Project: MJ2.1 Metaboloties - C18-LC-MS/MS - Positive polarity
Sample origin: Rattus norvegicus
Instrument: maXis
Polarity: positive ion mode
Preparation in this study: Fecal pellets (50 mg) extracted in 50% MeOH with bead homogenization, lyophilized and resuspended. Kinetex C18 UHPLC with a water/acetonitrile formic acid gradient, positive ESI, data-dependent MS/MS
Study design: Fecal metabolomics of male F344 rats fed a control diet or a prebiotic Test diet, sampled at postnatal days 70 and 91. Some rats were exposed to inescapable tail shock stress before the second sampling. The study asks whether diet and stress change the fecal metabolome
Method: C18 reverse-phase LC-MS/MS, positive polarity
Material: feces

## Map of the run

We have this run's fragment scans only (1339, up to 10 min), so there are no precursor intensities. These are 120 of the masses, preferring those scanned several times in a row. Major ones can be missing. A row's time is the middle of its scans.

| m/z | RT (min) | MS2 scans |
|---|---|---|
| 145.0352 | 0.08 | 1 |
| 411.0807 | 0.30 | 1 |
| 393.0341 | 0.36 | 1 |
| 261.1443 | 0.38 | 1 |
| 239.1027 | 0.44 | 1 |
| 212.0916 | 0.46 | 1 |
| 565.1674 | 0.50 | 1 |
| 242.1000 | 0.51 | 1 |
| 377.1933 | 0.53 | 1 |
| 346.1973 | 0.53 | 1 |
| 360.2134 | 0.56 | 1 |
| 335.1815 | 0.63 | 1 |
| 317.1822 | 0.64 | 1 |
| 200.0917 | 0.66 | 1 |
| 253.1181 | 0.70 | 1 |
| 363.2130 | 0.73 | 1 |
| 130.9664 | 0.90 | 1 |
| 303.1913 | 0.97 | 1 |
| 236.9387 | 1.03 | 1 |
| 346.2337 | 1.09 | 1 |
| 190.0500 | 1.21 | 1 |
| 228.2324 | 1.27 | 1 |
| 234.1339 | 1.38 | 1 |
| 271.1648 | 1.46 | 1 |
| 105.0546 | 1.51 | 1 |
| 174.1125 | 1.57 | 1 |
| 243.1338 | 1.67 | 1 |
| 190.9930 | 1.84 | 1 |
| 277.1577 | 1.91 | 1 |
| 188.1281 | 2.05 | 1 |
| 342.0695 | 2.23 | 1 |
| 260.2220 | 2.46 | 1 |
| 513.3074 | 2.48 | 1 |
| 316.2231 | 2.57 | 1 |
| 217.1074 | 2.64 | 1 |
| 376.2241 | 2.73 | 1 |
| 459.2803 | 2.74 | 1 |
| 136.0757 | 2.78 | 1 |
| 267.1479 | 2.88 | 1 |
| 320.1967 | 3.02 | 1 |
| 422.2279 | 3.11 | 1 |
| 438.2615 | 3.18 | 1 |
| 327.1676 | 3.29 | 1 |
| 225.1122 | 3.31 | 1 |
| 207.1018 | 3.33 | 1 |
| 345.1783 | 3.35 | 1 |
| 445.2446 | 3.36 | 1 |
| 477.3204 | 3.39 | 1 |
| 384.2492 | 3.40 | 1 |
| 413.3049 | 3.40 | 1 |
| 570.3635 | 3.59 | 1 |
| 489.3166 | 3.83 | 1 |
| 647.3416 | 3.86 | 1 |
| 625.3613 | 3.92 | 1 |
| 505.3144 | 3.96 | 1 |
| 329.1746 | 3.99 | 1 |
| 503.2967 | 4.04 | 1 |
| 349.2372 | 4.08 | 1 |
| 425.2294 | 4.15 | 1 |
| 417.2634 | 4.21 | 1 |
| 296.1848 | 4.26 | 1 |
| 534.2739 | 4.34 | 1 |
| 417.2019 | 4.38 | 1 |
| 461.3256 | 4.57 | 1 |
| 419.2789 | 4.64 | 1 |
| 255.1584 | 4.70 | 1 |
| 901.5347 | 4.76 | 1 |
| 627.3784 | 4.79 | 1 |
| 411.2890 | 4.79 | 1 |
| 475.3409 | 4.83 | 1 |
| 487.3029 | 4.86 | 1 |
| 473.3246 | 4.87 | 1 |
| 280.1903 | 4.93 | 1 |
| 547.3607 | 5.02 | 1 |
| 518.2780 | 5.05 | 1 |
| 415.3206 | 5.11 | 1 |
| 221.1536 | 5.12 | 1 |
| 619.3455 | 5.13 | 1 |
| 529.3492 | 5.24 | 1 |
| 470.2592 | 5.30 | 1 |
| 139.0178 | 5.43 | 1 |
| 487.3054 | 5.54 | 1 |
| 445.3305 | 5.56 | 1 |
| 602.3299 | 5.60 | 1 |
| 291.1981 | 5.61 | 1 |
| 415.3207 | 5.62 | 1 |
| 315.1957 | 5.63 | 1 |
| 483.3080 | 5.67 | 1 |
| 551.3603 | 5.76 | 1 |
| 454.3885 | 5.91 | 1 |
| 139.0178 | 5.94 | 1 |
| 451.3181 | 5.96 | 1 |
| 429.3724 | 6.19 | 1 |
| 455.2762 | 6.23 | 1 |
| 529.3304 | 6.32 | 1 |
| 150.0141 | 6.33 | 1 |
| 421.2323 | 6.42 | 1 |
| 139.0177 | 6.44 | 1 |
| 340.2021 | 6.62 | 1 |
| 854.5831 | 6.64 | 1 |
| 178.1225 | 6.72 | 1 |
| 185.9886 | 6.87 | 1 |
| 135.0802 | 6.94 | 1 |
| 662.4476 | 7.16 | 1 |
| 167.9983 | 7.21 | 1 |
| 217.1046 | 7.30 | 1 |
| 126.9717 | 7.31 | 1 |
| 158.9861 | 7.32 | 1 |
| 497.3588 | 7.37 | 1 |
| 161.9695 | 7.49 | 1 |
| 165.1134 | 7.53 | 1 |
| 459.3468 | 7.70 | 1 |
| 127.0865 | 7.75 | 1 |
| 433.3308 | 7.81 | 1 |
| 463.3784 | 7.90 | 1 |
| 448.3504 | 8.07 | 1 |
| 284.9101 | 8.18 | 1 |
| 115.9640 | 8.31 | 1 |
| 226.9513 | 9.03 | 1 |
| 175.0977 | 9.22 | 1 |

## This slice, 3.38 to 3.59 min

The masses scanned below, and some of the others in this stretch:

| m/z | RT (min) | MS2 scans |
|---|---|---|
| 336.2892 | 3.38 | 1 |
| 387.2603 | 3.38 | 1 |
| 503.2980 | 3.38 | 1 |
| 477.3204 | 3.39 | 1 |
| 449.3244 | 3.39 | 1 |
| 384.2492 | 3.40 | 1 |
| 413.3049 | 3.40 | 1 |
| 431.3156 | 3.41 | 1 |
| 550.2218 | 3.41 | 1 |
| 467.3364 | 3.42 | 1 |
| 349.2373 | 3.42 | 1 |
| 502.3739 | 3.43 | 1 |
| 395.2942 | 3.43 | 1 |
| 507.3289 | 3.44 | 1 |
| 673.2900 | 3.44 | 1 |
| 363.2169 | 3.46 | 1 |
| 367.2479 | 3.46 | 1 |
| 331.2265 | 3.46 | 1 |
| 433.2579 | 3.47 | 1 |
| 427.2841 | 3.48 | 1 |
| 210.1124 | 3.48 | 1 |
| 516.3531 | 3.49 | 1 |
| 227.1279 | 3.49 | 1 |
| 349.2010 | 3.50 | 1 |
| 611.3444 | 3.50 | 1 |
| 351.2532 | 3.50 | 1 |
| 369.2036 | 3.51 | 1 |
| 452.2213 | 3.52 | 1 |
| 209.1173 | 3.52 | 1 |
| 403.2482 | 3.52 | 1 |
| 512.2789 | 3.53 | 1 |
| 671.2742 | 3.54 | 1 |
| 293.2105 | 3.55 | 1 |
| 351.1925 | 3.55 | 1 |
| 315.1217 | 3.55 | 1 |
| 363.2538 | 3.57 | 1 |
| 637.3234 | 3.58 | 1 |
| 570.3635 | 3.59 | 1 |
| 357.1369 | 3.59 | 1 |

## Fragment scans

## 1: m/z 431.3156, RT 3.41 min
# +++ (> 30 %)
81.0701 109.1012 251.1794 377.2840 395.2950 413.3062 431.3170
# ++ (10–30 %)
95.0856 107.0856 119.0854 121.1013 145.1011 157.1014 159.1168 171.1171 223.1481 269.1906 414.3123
Neutral losses: H2O to 413.3062, 2 H2O to 395.2950, 3 H2O to 377.2840. Fragments with one fitting formula: 157.1014 C12H13+, 109.1012 C8H13+, 107.0856 C8H11+, 95.0856 C7H11+, 81.0701 C6H9+.

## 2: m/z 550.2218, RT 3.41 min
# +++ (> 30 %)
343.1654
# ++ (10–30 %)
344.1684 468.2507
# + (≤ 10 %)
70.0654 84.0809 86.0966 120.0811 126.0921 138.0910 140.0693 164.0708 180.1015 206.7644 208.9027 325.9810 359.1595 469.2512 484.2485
Tentative formulas, best first: C26H36N3O8S+, score 0.22.

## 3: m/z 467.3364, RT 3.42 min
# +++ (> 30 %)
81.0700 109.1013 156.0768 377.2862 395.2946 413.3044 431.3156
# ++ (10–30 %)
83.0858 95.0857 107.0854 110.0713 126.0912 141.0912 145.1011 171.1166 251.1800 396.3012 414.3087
Peaks explained: 431.3156 C27H43O4+, 413.3044 C27H41O3+, 395.2946 C27H39O2+, 81.0700 C6H9+. Ion C27H47O6+, likely [M+H]+ of C27H46O6; structure open. Confidence 0.91.

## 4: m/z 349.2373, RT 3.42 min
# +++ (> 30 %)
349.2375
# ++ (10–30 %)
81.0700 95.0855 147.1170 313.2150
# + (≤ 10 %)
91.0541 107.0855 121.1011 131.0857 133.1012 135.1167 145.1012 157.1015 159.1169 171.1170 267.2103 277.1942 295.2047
Peaks explained: 147.1170 C11H15+, 133.1012 C10H13+, 95.0855 C7H11+, 81.0700 C6H9+. The ion is C21H33O4+. Confidence 1.00.

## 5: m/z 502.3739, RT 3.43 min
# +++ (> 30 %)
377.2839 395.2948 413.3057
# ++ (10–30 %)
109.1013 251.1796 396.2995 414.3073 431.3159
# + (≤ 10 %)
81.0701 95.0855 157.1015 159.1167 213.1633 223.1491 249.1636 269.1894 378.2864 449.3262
Assigned ions: 431.3159 C27H43O4+, 413.3057 C27H41O3+, 251.1796 C19H23+. Ion C27H52NO7+, likely [M+NH4]+ of C27H48O7; structure open. Some main peaks are unassigned, so the spectrum may be mixed.

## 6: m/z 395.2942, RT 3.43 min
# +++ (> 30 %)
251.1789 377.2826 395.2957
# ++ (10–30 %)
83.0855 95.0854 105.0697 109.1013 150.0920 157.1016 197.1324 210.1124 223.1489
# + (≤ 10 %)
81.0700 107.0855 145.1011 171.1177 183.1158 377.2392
Fragments with one fitting formula: 157.1016 C12H13+, 150.0920 C9H12NO+, 109.1013 C8H13+, 95.0854 C7H11+, 83.0855 C6H11+.

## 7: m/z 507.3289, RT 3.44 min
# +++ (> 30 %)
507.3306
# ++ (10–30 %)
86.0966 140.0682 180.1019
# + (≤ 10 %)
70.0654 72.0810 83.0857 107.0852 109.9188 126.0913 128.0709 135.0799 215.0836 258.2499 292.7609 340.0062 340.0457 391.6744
Elutes with scan 5, and together they fit one molecule, C27H48O7, as [M+NH4]+ there and [M+Na]+ here. From this scan alone: Fragments with one fitting formula: 128.0709 C6H10NO2+, 86.0966 C5H12N+, 83.0857 C6H11+, 72.0810 C4H10N+, 70.0654 C4H8N+. Commonly read as 86.0966 (leucine or isoleucine immonium), 70.0654 (proline immonium), though other structures fit.

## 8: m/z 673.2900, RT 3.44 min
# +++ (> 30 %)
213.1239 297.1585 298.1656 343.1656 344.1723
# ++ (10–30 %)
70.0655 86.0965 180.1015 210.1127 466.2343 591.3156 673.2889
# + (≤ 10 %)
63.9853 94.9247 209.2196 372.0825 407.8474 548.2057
Fragments with one fitting formula: 86.0965 C5H12N+, 70.0655 C4H8N+. Commonly read as 70.0655 (proline immonium), though other structures fit.

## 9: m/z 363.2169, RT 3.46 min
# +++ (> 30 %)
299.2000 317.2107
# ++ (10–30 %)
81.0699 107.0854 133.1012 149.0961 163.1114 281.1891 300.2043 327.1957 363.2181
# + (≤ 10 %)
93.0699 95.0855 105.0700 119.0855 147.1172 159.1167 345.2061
Peaks explained: 327.1957 C21H27O3+, 317.2107 C20H29O3+, 299.2000 C20H27O2+, 163.1114 C11H15O+, 133.1012 C10H13+, 81.0699 C6H9+. Ion C21H31O5+, likely [M+H]+ of C21H30O5; structure open. Confidence 0.77.

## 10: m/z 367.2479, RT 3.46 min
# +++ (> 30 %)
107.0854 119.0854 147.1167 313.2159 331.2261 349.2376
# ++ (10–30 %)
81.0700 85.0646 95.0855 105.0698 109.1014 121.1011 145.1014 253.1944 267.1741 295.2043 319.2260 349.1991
Peaks explained: 349.2376 C21H33O4+, 331.2261 C21H31O3+, 147.1167 C11H15+. Ion C21H35O5+, likely [M+H]+ of C21H34O5; structure open. Confidence 0.93.
Ranked candidates for C21H34O5 [M+H]+: 19% Cortolone, CC12CCC(O)CC1CCC1C2C(=O)CC2(C)C1CCC2(O)C(O)CO | 3% CC12CC(=O)C3C(CCC4C(O)C(O)CCC43C)C1CCC2C(O)CO (in silico) | 78% none of these

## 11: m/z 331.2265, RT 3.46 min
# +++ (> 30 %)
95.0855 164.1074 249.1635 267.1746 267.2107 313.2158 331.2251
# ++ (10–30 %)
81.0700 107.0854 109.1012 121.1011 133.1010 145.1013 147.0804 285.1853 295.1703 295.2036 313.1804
Elutes with scan 10, and together they fit one molecule, C21H34O5, as [M+H]+ there and [M+H-2H2O]+ here. So this ion is probably C21H31O3+.

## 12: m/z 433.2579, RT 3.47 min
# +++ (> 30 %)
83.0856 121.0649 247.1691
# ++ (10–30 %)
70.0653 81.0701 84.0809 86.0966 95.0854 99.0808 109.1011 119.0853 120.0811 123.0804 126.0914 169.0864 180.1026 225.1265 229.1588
Fragments with one fitting formula: 126.0914 C7H12NO+, 121.0649 C8H9O+, 95.0854 C7H11+, 86.0966 C5H12N+, 83.0856 C6H11+. Commonly read as 86.0966 (leucine or isoleucine immonium), though other structures fit.

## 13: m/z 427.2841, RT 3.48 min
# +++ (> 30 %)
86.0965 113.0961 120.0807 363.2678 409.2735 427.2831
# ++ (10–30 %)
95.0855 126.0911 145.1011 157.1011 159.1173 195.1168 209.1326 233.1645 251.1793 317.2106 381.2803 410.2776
Neutral losses: H2O to 409.2735, CH2O2 + H2O to 363.2678. Fragments with one fitting formula: 157.1011 C12H13+, 120.0807 C8H10N+, 113.0961 C7H13O+, 95.0855 C7H11+, 86.0965 C5H12N+. Commonly read as 120.0807 (phenylalanine immonium), 86.0965 (leucine or isoleucine immonium), though other structures fit.

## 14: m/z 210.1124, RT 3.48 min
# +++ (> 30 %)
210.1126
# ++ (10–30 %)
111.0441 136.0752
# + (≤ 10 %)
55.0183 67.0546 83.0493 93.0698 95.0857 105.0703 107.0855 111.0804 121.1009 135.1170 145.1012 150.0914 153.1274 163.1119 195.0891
Assigned ions: 136.0752 C8H10NO+, 121.1009 C9H13+, 111.0804 C7H11O+, 111.0441 C6H7O2+, 83.0493 C5H7O+, 67.0546 C5H7+. The ion is C11H16NO3+. Confidence 1.00.

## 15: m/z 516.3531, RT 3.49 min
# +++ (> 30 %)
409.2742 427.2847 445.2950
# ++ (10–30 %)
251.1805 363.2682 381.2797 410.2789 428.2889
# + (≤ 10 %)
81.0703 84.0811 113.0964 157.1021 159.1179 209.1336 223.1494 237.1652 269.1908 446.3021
Fragments: 445.2950 C27H41O5+, 427.2847 C27H39O4+, 381.2797 C26H37O2+, 251.1805 C19H23+. Ion C27H50NO8+, likely [M+NH4]+ of C27H46O8; structure open. Confidence 0.88.

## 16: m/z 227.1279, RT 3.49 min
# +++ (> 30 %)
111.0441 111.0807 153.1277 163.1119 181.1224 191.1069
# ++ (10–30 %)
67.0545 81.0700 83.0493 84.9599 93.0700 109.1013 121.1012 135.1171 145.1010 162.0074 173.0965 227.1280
Ion C12H19O4+, likely [M+H]+ of C12H18O4; structure open. Confidence 0.83.

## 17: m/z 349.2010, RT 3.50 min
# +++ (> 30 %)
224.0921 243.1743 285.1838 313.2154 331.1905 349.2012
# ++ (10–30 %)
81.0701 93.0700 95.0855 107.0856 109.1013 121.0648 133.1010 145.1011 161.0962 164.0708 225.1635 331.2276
Peaks explained: 331.1905 C20H27O4+, 243.1743 C17H23O+, 225.1635 C17H21+, 161.0962 C11H13O+, 121.0648 C8H9O+, 95.0855 C7H11+. Ion C20H29O5+, likely [M+H]+ of C20H28O5; structure open. Confidence 0.86.

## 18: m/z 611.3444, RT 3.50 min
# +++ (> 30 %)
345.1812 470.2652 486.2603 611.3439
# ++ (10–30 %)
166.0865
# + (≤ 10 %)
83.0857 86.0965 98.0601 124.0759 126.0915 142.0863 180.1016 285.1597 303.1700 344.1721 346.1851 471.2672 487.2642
Fragments: 486.2603 C26H36N3O6+, 470.2652 C26H36N3O5+, 345.1812 C19H25N2O4+, 166.0865 C9H12NO2+. Ion C33H47N4O7+, likely [M+H]+ of C33H46N4O7; structure open. Confidence 0.87. Class: Tetrapyrroles and derivatives.
Ranked candidates for C33H46N4O7 [M+H]+: 9% CCC1C(C=C2NC(Cc3[nH]c(CC4NC(=O)C(C(C)O)=C4C)c(C)c3CCC(=O)O)=C(CCC(=O)O)C2C)NC(=O)C1C | 7% CCC1C(CC2=NC(Cc3[nH]c(CC4NC(=O)C(CCO)=C4C)c(C)c3CCC(=O)O)C(CCC(=O)O)=C2C)NC(=O)C1C (in silico) | 4% CCC1=C(C)C(Cc2[nH]c(Cc3[nH]c(CC4NC(=O)C(C)C4CCO)c(C)c3CCC(=O)O)c(CCC(=O)O)c2C)NC1=O (in silico) | 80% none of these

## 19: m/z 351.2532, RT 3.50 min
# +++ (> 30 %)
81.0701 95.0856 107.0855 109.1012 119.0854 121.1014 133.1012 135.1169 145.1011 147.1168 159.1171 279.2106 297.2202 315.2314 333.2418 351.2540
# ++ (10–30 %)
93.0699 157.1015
Fragment formulas: 333.2418 C21H33O3+, 315.2314 C21H31O2+, 279.2106 C21H27+, 147.1168 C11H15+, 145.1011 C11H13+, 107.0855 C8H11+. Ion C21H35O4+, likely [M+H]+ of C21H34O4; structure open. Confidence 0.95.
Ranked candidates for C21H34O4 [M+H]+: 30% 3alpha,20alpha,21-Trihydroxy-5beta-pregnane-11-one, CC12CC(=O)C3C(CCC4CC(O)CCC43C)C1CCC2C(O)CO | 7% Pregnanetriolone, CC(O)C1(O)CCC2C3CCC4CC(O)CCC4(C)C3C(=O)CC21C | 63% none of these

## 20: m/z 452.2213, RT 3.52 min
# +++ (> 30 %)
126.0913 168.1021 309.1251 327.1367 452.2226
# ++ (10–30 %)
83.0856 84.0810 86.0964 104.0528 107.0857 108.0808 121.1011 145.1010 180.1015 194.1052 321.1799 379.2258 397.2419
Fragments with one fitting formula: 126.0913 C7H12NO+, 121.1011 C9H13+, 108.0808 C7H10N+, 84.0810 C5H10N+, 83.0856 C6H11+. Commonly read as 84.0810 (lysine or pipecolate immonium), though other structures fit.

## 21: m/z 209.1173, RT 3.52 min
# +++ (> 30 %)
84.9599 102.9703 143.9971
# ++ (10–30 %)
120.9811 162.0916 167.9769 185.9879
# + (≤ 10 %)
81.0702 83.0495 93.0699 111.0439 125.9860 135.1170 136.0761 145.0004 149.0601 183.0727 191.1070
Probably not a sample metabolite as such: calcium adduct ion, CaC6H21N2O3+. Confidence 0.59.

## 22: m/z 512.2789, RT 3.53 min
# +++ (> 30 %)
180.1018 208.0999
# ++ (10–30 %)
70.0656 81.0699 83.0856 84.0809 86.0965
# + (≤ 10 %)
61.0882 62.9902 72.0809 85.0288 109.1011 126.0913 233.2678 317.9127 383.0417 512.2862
Peaks explained: 208.0999 C8H18NO3S+, 180.1018 C10H14NO2+, 86.0965 C5H12N+, 83.0856 C6H11+, 81.0699 C6H9+, 70.0656 C4H8N+. Tentative composition C25H42N3O6S+. Confidence 0.50.

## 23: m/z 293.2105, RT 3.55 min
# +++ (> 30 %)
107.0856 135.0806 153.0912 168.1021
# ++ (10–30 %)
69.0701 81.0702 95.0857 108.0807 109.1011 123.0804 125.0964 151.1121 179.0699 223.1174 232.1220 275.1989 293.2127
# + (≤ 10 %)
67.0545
Fragments: 153.0912 C9H13O2+, 135.0806 C9H11O+, 107.0856 C8H11+. The ion is C18H29O3+. Confidence 0.99.

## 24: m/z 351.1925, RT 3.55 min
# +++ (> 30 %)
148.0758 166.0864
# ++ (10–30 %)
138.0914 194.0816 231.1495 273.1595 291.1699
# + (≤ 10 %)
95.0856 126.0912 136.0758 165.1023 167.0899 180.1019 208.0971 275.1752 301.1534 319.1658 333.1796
Assigned product ions: 166.0864 C9H12NO2+, 148.0758 C9H10NO+. Tentative composition C18H27N2O5+. Confidence 0.50.

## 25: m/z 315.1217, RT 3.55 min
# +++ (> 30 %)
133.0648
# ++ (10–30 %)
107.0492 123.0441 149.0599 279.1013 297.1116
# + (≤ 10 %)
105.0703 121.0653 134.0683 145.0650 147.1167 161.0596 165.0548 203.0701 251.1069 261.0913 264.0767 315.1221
Assigned ions: 149.0599 C9H9O2+, 133.0648 C9H9O+, 123.0441 C7H7O2+, 107.0492 C7H7O+. Ion C18H19O5+, likely [M+H]+ of C18H18O5; structure open. Confidence 0.99. Class: Furanoid lignans.
Ranked candidates for C18H18O5 [M+H]+: 26% 5-Hydroxyenterolactone, O=C1OCC(Cc2cccc(O)c2)C1Cc1cc(O)cc(O)c1 | 10% 4'-Hydroxyenterolactone, O=C1OCC(Cc2ccc(O)c(O)c2)C1Cc1cccc(O)c1 | 8% 4-Hydroxyenterolactone, O=C1OCC(Cc2cccc(O)c2)C1Cc1ccc(O)c(O)c1 | 4% 6'-Hydroxyenterolactone, O=C1OCC(Cc2cc(O)ccc2O)C1Cc1cccc(O)c1 | 4% 6-Hydroxyenterolactone, O=C1OCC(Cc2cccc(O)c2)C1Cc1cc(O)ccc1O | 48% none of these

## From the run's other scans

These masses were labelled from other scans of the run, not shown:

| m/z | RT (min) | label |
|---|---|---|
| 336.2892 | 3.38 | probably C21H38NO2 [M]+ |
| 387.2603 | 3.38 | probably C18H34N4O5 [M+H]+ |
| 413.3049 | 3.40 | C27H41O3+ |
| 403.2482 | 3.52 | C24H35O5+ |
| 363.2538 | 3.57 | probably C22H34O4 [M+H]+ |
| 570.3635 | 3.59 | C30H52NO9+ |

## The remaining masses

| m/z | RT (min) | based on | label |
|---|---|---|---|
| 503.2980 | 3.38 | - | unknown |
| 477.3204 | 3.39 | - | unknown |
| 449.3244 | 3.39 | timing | probably [M+H-2H2O]+ of the molecule that gives 502.3739 (C27H48O7) |
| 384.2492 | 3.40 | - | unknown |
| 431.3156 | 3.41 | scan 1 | unknown |
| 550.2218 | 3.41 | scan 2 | unknown |
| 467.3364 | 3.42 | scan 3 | probably C27H46O6 [M+H]+ |
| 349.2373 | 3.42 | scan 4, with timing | probably [M+H-H2O]+ of the molecule that gives 367.2479 (C21H34O5) |
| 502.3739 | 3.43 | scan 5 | probably C27H48O7 [M+NH4]+ (the spectrum may be mixed) |
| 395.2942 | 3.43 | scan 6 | unknown |
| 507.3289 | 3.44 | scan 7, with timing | probably [M+Na]+ of the molecule that gives 502.3739 (C27H48O7) |
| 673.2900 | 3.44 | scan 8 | unknown |
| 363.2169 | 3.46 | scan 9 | probably C21H30O5 [M+H]+ |
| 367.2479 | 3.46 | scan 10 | probably C21H34O5 [M+H]+ |
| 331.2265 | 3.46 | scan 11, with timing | probably [M+H-2H2O]+ of the molecule that gives 367.2479 (C21H34O5) |
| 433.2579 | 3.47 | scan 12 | unknown |
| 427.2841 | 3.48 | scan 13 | unknown |
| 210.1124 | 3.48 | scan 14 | C11H16NO3+ |
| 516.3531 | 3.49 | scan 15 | probably C27H46O8 [M+NH4]+ |
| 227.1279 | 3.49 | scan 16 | probably C12H18O4 [M+H]+ |
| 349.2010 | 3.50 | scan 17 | probably C20H28O5 [M+H]+ |
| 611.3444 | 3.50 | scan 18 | probably C33H46N4O7 [M+H]+ |
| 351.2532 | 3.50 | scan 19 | probably C21H34O4 [M+H]+ |
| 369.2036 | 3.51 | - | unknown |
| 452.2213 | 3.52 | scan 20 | unknown |
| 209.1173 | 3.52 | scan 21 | probably a calcium adduct ion |
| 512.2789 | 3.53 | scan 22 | tentatively C25H42N3O6S+ |
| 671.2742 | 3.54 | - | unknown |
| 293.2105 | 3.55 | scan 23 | C18H29O3+ |
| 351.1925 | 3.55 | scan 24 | tentatively C18H27N2O5+ |
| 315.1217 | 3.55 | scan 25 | probably C18H18O5 [M+H]+ |
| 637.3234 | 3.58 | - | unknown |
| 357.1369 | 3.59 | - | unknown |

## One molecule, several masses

- At 3.43 min, 3 masses probably come from one molecule, C27H48O7: 502.3739 [M+NH4]+, 507.3289 [M+Na]+ and 449.3244 [M+H-2H2O]+.
- At 3.46 min, 3 masses probably come from one molecule, C21H34O5: 367.2479 [M+H]+, 349.2373 [M+H-H2O]+ and 331.2265 [M+H-2H2O]+.